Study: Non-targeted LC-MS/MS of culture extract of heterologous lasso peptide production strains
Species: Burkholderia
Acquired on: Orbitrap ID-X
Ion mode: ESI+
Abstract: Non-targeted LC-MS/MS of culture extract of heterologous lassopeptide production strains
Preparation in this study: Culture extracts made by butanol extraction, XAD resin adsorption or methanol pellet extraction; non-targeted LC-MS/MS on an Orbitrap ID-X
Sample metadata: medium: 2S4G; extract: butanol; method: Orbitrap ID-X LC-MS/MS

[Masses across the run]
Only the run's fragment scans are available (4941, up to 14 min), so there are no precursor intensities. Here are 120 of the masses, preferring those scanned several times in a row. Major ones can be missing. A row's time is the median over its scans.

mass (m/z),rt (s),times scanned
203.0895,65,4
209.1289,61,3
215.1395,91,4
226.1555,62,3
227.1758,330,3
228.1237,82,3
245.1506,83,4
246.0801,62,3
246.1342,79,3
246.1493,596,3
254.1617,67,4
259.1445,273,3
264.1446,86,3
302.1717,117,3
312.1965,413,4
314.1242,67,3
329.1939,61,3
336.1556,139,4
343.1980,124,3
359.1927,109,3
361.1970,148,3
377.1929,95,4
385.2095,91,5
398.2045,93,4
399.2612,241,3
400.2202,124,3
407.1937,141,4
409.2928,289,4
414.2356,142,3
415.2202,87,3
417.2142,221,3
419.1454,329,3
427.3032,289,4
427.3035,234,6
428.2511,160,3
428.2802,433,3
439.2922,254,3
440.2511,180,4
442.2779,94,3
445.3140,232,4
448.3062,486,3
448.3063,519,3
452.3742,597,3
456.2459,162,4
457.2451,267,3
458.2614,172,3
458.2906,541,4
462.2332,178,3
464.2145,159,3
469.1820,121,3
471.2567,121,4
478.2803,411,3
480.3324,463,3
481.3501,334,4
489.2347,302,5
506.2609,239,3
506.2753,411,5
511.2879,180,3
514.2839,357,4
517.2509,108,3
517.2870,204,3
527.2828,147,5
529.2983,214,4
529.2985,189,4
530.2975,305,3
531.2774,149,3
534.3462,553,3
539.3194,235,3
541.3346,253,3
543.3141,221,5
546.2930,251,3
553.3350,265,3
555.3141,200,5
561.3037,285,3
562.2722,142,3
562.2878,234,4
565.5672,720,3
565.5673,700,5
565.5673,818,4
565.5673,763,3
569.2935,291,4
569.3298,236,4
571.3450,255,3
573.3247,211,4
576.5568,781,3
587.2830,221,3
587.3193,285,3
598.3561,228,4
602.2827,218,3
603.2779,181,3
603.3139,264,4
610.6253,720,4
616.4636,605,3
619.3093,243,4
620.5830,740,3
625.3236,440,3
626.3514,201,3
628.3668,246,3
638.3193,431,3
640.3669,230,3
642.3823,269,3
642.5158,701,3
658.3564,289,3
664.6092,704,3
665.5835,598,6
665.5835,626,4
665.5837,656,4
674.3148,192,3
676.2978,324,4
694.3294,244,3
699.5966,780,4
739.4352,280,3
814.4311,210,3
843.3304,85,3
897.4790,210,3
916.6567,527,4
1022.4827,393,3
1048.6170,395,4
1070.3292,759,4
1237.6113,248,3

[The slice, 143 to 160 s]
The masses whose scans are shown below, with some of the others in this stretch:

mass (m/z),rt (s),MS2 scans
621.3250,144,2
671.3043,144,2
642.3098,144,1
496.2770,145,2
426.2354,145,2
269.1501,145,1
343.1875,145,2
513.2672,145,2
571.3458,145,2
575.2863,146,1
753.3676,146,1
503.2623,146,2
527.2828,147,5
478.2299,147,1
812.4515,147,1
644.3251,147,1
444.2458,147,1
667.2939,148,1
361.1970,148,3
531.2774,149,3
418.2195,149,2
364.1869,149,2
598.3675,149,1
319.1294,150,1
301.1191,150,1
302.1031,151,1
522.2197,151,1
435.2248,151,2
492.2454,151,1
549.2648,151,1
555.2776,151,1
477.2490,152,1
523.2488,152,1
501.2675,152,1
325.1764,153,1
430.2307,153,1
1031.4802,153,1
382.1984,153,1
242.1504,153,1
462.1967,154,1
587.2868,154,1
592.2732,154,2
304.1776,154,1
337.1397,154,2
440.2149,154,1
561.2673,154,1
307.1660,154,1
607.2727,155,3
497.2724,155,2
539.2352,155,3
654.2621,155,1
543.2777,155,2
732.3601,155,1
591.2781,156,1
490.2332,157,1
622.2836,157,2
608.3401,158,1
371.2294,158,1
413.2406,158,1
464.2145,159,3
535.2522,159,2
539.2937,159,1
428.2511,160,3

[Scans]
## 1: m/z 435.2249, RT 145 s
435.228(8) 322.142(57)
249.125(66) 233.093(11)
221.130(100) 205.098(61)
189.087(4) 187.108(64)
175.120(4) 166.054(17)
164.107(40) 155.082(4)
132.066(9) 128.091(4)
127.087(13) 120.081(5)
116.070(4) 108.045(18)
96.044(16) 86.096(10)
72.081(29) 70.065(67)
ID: C21H31N4O6+; most likely C21H30N4O6 as [M+H]+. No structure assigned. A better scan would help confirm this.

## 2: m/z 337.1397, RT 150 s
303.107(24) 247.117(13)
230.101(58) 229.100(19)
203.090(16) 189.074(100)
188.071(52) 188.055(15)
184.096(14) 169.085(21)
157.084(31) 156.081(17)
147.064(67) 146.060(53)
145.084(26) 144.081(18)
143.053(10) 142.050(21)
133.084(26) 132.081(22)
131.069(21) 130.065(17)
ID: Ion formula C16H21N2O6+; adduct and structure open. A better scan would help confirm this.

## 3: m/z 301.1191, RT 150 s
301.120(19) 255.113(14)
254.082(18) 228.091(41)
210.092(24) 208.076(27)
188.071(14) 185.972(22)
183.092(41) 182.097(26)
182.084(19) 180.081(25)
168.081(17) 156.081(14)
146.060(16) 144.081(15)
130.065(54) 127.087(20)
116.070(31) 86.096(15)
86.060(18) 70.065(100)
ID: Neutral losses: CH2O2 to 255.113. Fragment formulas: 183.092 C12H11N2+, 130.065 C9H8N+, 116.070 C5H10NO2+, 70.065 C4H8N+. C16H17N2O4+; most likely C16H16N2O4 as [M+H]+. No structure assigned.

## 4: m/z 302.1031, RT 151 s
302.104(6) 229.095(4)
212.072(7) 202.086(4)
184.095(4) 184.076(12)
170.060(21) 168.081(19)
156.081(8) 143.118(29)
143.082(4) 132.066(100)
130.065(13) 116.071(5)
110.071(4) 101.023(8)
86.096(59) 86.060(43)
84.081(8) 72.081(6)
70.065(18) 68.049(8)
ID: Ion formula C16H16NO5+; adduct and structure open. Another ion of the same compound would help confirm this.

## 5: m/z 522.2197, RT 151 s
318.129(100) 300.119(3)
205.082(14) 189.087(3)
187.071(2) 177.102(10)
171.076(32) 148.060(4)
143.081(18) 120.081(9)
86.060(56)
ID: Fragments: 318.129 C12H20N3O7+, 205.082 C7H13N2O5+, 177.102 C10H13N2O+, 171.076 C7H11N2O3+, 143.081 C6H11N2O2+, 86.060 C4H8NO+. C23H32N5O9+; most likely C23H31N5O9 as [M+H]+. No structure assigned. Likely class: Carboxylic acids and derivatives.
Structure candidates for C23H31N5O9 [M+H]+, most likely first:
- NCC(=O)NC(Cc1ccccc1)C(=O)N1CC(O)CC1C(=O)NCC(=O)NC(CCC(=O)O)C(=O)O (in silico) 20%
- other 80%

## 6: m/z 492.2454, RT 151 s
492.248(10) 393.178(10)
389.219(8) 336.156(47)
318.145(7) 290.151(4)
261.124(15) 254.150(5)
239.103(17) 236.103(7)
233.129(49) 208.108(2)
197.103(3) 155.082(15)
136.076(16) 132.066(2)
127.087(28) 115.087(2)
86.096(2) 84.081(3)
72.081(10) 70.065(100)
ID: Peaks explained: 336.156 C16H22N3O5+, 233.129 C13H17N2O2+, 127.087 C6H11N2O+, 70.065 C4H8N+. C23H34N5O7+; most likely C23H33N5O7 as [M+H]+. No structure assigned. Likely class: Polypeptides.
Structure candidates for C23H33N5O7 [M+H]+, most likely first:
- CC(C)C(N)C(=O)NCC(=O)N1CCCC1C(=O)NC(Cc1ccc(O)cc1)C(=O)NCC(=O)O (in silico) 18%
- other 82%

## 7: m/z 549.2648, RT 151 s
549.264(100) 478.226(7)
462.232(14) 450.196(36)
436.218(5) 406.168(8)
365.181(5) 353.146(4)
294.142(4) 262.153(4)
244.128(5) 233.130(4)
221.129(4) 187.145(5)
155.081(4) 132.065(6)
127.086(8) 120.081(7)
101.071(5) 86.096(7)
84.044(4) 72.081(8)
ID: C23H38N6NaO8+; most likely C23H38N6O8 as [M+Na]+. No structure assigned. A better scan would help confirm this.

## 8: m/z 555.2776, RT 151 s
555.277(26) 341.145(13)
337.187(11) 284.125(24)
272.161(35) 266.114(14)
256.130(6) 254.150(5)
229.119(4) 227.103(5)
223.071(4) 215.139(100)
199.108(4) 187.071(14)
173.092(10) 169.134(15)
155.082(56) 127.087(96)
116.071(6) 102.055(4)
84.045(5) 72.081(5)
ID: Best ion formula, uncertain: C24H39N6O9+. Another ion of the same compound would help confirm this.

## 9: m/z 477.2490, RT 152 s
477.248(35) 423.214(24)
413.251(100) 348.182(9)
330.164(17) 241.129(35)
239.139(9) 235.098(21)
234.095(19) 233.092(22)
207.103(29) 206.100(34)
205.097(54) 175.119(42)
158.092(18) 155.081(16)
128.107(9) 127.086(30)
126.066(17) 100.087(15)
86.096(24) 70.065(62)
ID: By mass alone: 158.092 C6H12N3O2+, 127.086 C6H11N2O+, 126.066 C5H8N3O+, 86.096 C5H12N+, 70.065 C4H8N+. Possible markers: 86.096 (leucine or isoleucine immonium), 70.065 (proline immonium). Formula candidates: C19H37N6O6S+, score 0.16.

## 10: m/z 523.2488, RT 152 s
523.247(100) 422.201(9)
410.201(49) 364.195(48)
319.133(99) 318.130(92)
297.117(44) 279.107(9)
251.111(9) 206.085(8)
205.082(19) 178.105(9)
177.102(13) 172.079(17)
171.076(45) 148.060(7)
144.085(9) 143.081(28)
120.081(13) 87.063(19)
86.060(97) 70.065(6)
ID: By mass alone: 171.076 C7H11N2O3+, 143.081 C6H11N2O2+, 120.081 C8H10N+, 86.060 C4H8NO+, 70.065 C4H8N+.

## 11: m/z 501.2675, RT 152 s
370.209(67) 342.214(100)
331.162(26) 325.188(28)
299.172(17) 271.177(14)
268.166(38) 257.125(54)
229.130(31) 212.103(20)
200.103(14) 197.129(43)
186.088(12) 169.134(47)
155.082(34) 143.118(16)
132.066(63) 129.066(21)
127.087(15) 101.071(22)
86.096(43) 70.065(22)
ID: Peaks explained: 370.209 C16H28N5O5+, 342.214 C15H28N5O4+. C21H37N6O8+; most likely C21H36N6O8 as [M+H]+. No structure assigned.

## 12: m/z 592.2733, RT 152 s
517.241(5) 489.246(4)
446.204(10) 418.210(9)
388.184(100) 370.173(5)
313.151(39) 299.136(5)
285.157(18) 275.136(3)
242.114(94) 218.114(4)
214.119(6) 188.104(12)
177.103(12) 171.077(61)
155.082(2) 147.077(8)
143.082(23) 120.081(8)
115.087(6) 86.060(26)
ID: Assigned ions: 388.184 C15H26N5O7+, 313.151 C13H21N4O5+, 285.157 C12H21N4O4+, 171.077 C7H11N2O3+, 143.082 C6H11N2O2+, 86.060 C4H8NO+. C26H38N7O9+; most likely C26H37N7O9 as [M+H]+. No structure assigned.
Structure candidates for C26H37N7O9 [M+H]+, most likely first:
- CC(NC(=O)CNC(=O)C1CC(O)CN1C(=O)C(Cc1ccccc1)NC(=O)CN)C(=O)NC(C)C(=O)NCC(=O)O (in silico) 15%
- other 85%

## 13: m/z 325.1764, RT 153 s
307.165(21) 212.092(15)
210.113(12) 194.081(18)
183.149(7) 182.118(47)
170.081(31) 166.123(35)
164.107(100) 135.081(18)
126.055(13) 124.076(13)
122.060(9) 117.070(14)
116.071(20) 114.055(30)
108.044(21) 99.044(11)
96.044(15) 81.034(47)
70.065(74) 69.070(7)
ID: Assigned ions: 164.107 C10H14NO+, 70.065 C4H8N+. C16H25N2O5+; most likely C16H24N2O5 as [M+H]+. No structure assigned.

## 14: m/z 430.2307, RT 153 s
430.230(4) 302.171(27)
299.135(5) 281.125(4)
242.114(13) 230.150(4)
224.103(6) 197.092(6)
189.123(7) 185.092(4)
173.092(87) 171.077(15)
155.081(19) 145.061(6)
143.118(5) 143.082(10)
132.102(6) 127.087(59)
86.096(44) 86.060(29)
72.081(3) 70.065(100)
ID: Assigned product ions: 173.092 C7H13N2O3+, 127.087 C6H11N2O+, 70.065 C4H8N+. C18H32N5O7+; most likely C18H31N5O7 as [M+H]+. No structure assigned. Likely class: Polypeptides.

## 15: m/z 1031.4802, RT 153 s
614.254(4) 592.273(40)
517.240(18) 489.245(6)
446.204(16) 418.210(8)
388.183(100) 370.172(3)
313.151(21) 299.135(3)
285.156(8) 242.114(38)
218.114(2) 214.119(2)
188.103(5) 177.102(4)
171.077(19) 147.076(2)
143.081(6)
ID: By mass alone: 171.077 C7H11N2O3+, 143.081 C6H11N2O2+.

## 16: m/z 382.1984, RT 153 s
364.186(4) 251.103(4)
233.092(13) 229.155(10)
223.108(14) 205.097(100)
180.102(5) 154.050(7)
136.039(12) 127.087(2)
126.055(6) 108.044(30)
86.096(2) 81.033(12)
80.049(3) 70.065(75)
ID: Best ion formula, uncertain: C18H28N3O6+. Another ion of the same compound would help confirm this.

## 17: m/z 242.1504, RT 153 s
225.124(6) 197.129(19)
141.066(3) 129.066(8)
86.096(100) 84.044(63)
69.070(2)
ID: Neutral losses: CH3NO to 197.129. Fragments: 86.096 C5H12N+, 84.044 C4H6NO+. [M+H]+ of C11H19N3O3; a weak lead is CC(C)CC1NC(=O)C(CCC(N)=O)NC1=O or something close to it. Likely class: Carboxylic acids and derivatives.

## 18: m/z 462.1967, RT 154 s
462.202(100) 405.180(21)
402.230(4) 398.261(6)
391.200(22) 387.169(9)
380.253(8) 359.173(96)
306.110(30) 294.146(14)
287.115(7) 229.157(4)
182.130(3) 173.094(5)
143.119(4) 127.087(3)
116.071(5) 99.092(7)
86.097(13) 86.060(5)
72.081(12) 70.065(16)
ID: By mass alone: 116.071 C5H10NO2+, 99.092 C5H11N2+, 86.097 C5H12N+, 72.081 C4H10N+, 70.065 C4H8N+. Possible markers: 70.065 (proline immonium).

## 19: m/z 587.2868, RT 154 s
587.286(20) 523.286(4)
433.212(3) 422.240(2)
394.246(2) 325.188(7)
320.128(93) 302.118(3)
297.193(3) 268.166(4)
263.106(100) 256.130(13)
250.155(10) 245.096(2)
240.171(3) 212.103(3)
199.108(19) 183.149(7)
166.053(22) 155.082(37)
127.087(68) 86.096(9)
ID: By mass alone: 155.082 C7H11N2O2+, 127.087 C6H11N2O+, 86.096 C5H12N+.

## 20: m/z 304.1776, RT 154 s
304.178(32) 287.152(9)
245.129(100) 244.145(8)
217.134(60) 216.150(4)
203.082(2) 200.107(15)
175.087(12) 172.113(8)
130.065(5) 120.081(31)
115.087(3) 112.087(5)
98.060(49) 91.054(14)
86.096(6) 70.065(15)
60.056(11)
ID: Peaks explained: 245.129 C14H17N2O2+, 217.134 C13H17N2O+. [M+H]+ of C15H21N5O2; probably N=C(N)NCCCC1NC(=O)C(Cc2ccccc2)NC1=O or a near isomer. Likely class: Carboxylic acids and derivatives.

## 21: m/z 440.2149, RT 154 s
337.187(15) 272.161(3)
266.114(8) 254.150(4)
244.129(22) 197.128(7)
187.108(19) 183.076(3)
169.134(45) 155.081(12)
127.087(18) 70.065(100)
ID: By mass alone: 169.134 C9H17N2O+, 155.081 C7H11N2O2+, 127.087 C6H11N2O+, 70.065 C4H8N+. Possible markers: 70.065 (proline immonium). Formula candidates: C19H30N5O7+, score 0.31.

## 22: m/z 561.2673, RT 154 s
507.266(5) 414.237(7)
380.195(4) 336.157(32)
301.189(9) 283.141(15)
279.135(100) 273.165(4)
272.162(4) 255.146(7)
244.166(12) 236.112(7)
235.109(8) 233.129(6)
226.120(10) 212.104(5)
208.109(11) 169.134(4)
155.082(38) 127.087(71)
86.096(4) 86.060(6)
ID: Fragment formulas: 279.135 C15H15N6+, 244.166 C11H22N3O3+, 235.109 C12H15N2O3+, 226.120 C10H16N3O3+, 155.082 C7H11N2O2+, 127.087 C6H11N2O+. C26H37N6O8+; most likely C26H36N6O8 as [M+H]+. No structure assigned. Likely class: Polypeptides.
Structure candidates for C26H36N6O8 [M+H]+, most likely first:
- CC(NC(=O)C1CCCN1C(=O)CN)C(=O)NCC(=O)N1CCCC1C(=O)NC(Cc1ccc(O)cc1)C(=O)O (in silico) 12%
- other 88%

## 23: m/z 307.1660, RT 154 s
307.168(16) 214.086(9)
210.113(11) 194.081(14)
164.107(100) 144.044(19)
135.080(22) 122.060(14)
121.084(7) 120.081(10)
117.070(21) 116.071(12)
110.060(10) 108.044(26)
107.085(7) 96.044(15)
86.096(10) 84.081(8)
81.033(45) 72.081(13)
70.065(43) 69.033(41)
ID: Elutes with scan 13, and together they fit one molecule, C16H24N2O5, as [M+H]+ there and [M+H-H2O]+ here. So this ion is probably C16H23N2O4+.

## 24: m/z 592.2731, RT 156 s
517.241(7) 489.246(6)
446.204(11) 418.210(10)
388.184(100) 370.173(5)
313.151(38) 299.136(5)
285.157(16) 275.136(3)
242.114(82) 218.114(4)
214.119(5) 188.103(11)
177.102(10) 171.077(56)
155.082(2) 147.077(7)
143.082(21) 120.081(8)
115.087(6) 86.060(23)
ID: Assigned ions: 388.184 C15H26N5O7+, 313.151 C13H21N4O5+, 285.157 C12H21N4O4+, 171.077 C7H11N2O3+, 143.082 C6H11N2O2+, 86.060 C4H8NO+. C26H38N7O9+; most likely C26H37N7O9 as [M+H]+. No structure assigned.
Structure candidates for C26H37N7O9 [M+H]+, most likely first:
- CC(NC(=O)CNC(=O)C1CC(O)CN1C(=O)C(Cc1ccccc1)NC(=O)CN)C(=O)NC(C)C(=O)NCC(=O)O (in silico) 15%
- other 85%

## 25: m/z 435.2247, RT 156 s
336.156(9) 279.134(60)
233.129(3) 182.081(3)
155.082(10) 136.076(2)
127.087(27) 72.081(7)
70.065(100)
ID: Assigned product ions: 279.134 C14H19N2O4+, 70.065 C4H8N+. C21H31N4O6+; most likely C21H30N4O6 as [M+H]+. No structure assigned. Likely class: Polypeptides.
Structure candidates for C21H30N4O6 [M+H]+, most likely first:
- CC(C)C(N)C(=O)NCC(=O)N1CCCC1C(=O)NC(Cc1ccc(O)cc1)C(=O)O (in silico) 20%
- other 80%

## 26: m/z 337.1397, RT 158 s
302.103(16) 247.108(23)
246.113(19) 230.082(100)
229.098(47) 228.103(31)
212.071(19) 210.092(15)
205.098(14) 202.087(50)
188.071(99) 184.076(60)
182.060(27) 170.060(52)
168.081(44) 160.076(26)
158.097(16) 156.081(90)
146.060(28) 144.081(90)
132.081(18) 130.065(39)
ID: Peaks explained: 230.082 C13H12NO3+, 188.071 C11H10NO2+, 156.081 C11H10N+, 144.081 C10H10N+. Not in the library, but it fragments like 1-beta-D-Glucopyranosyl-L-tryptophan (NC(Cc1cn(C2OC(CO)C(O)C(O)C2O)c2ccccc12)C(=O)O) offset by -30.0106 = -CH2O. Ion C16H21N2O6+, neutral C16H20N2O6. Treat the relationship as a lead only.

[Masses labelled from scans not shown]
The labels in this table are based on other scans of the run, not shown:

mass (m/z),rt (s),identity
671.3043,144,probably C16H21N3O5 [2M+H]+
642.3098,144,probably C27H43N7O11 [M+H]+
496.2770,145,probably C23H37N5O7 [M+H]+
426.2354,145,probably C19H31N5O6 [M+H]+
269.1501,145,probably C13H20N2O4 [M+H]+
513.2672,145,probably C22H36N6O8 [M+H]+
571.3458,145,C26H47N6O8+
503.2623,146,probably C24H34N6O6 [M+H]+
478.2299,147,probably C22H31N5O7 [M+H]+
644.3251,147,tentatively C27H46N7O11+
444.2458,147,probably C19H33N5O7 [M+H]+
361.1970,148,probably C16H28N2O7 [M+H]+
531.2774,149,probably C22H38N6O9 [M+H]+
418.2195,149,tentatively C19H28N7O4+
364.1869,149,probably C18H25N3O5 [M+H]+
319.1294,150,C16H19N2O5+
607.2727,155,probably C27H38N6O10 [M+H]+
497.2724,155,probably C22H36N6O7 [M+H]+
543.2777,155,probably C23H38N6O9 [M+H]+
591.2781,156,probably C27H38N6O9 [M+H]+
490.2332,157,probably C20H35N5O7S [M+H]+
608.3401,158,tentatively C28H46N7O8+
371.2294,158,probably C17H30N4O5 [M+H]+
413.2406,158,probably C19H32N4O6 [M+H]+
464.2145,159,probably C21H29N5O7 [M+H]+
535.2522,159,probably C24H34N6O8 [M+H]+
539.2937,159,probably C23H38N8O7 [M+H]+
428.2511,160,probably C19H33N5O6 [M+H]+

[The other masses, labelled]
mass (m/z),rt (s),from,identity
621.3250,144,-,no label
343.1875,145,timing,probably [M+H-H2O]+ of the molecule that gives 361.1970 (C16H28N2O7)
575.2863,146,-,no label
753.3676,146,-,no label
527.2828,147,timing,probably [M+H]+ of the molecule that gives 549.2648 (C23H38N6O8)
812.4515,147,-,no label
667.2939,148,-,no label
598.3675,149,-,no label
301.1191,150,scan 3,probably C16H16N2O4 [M+H]+
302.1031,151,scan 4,probably C16H16NO5+
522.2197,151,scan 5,probably C23H31N5O9 [M+H]+
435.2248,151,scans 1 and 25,probably C21H30N4O6 [M+H]+
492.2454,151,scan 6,probably C23H33N5O7 [M+H]+
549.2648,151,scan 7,probably C23H38N6O8 [M+Na]+
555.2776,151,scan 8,tentatively C24H39N6O9+
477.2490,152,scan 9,no label
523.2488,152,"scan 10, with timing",probably [M+Na]+ of the molecule that gives 501.2675 (C21H36N6O8)
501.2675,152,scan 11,probably C21H36N6O8 [M+H]+
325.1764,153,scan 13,probably C16H24N2O5 [M+H]+
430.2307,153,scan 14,probably C18H31N5O7 [M+H]+
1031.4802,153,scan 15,no label
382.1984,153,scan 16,tentatively C18H28N3O6+
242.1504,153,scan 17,"tentatively CC(C)CC1NC(=O)C(CCC(N)=O)NC1=O or an isomer, C11H19N3O3 [M+H]+"
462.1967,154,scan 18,no label
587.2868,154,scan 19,no label
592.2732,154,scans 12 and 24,probably C26H37N7O9 [M+H]+
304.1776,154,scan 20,"likely N=C(N)NCCCC1NC(=O)C(Cc2ccccc2)NC1=O or an isomer, C15H21N5O2 [M+H]+"
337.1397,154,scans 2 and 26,probably C16H21N2O6+
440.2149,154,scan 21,no label
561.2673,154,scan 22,probably C26H36N6O8 [M+H]+
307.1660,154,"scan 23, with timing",probably [M+H-H2O]+ of the molecule that gives 325.1764 (C16H24N2O5)
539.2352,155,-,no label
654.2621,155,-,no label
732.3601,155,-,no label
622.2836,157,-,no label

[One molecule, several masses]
- At 148 s, 2 masses probably come from one molecule, C16H28N2O7: 361.1970 [M+H]+ and 343.1875 [M+H-H2O]+.
- At 151 s, 2 masses probably come from one molecule, C23H38N6O8: 549.2648 [M+Na]+ and 527.2828 [M+H]+.
- At 152 s, 2 masses probably come from one molecule, C21H36N6O8: 501.2675 [M+H]+ and 523.2488 [M+Na]+.
- At 153 s, 2 masses probably come from one molecule, C16H24N2O5: 325.1764 [M+H]+ and 307.1660 [M+H-H2O]+.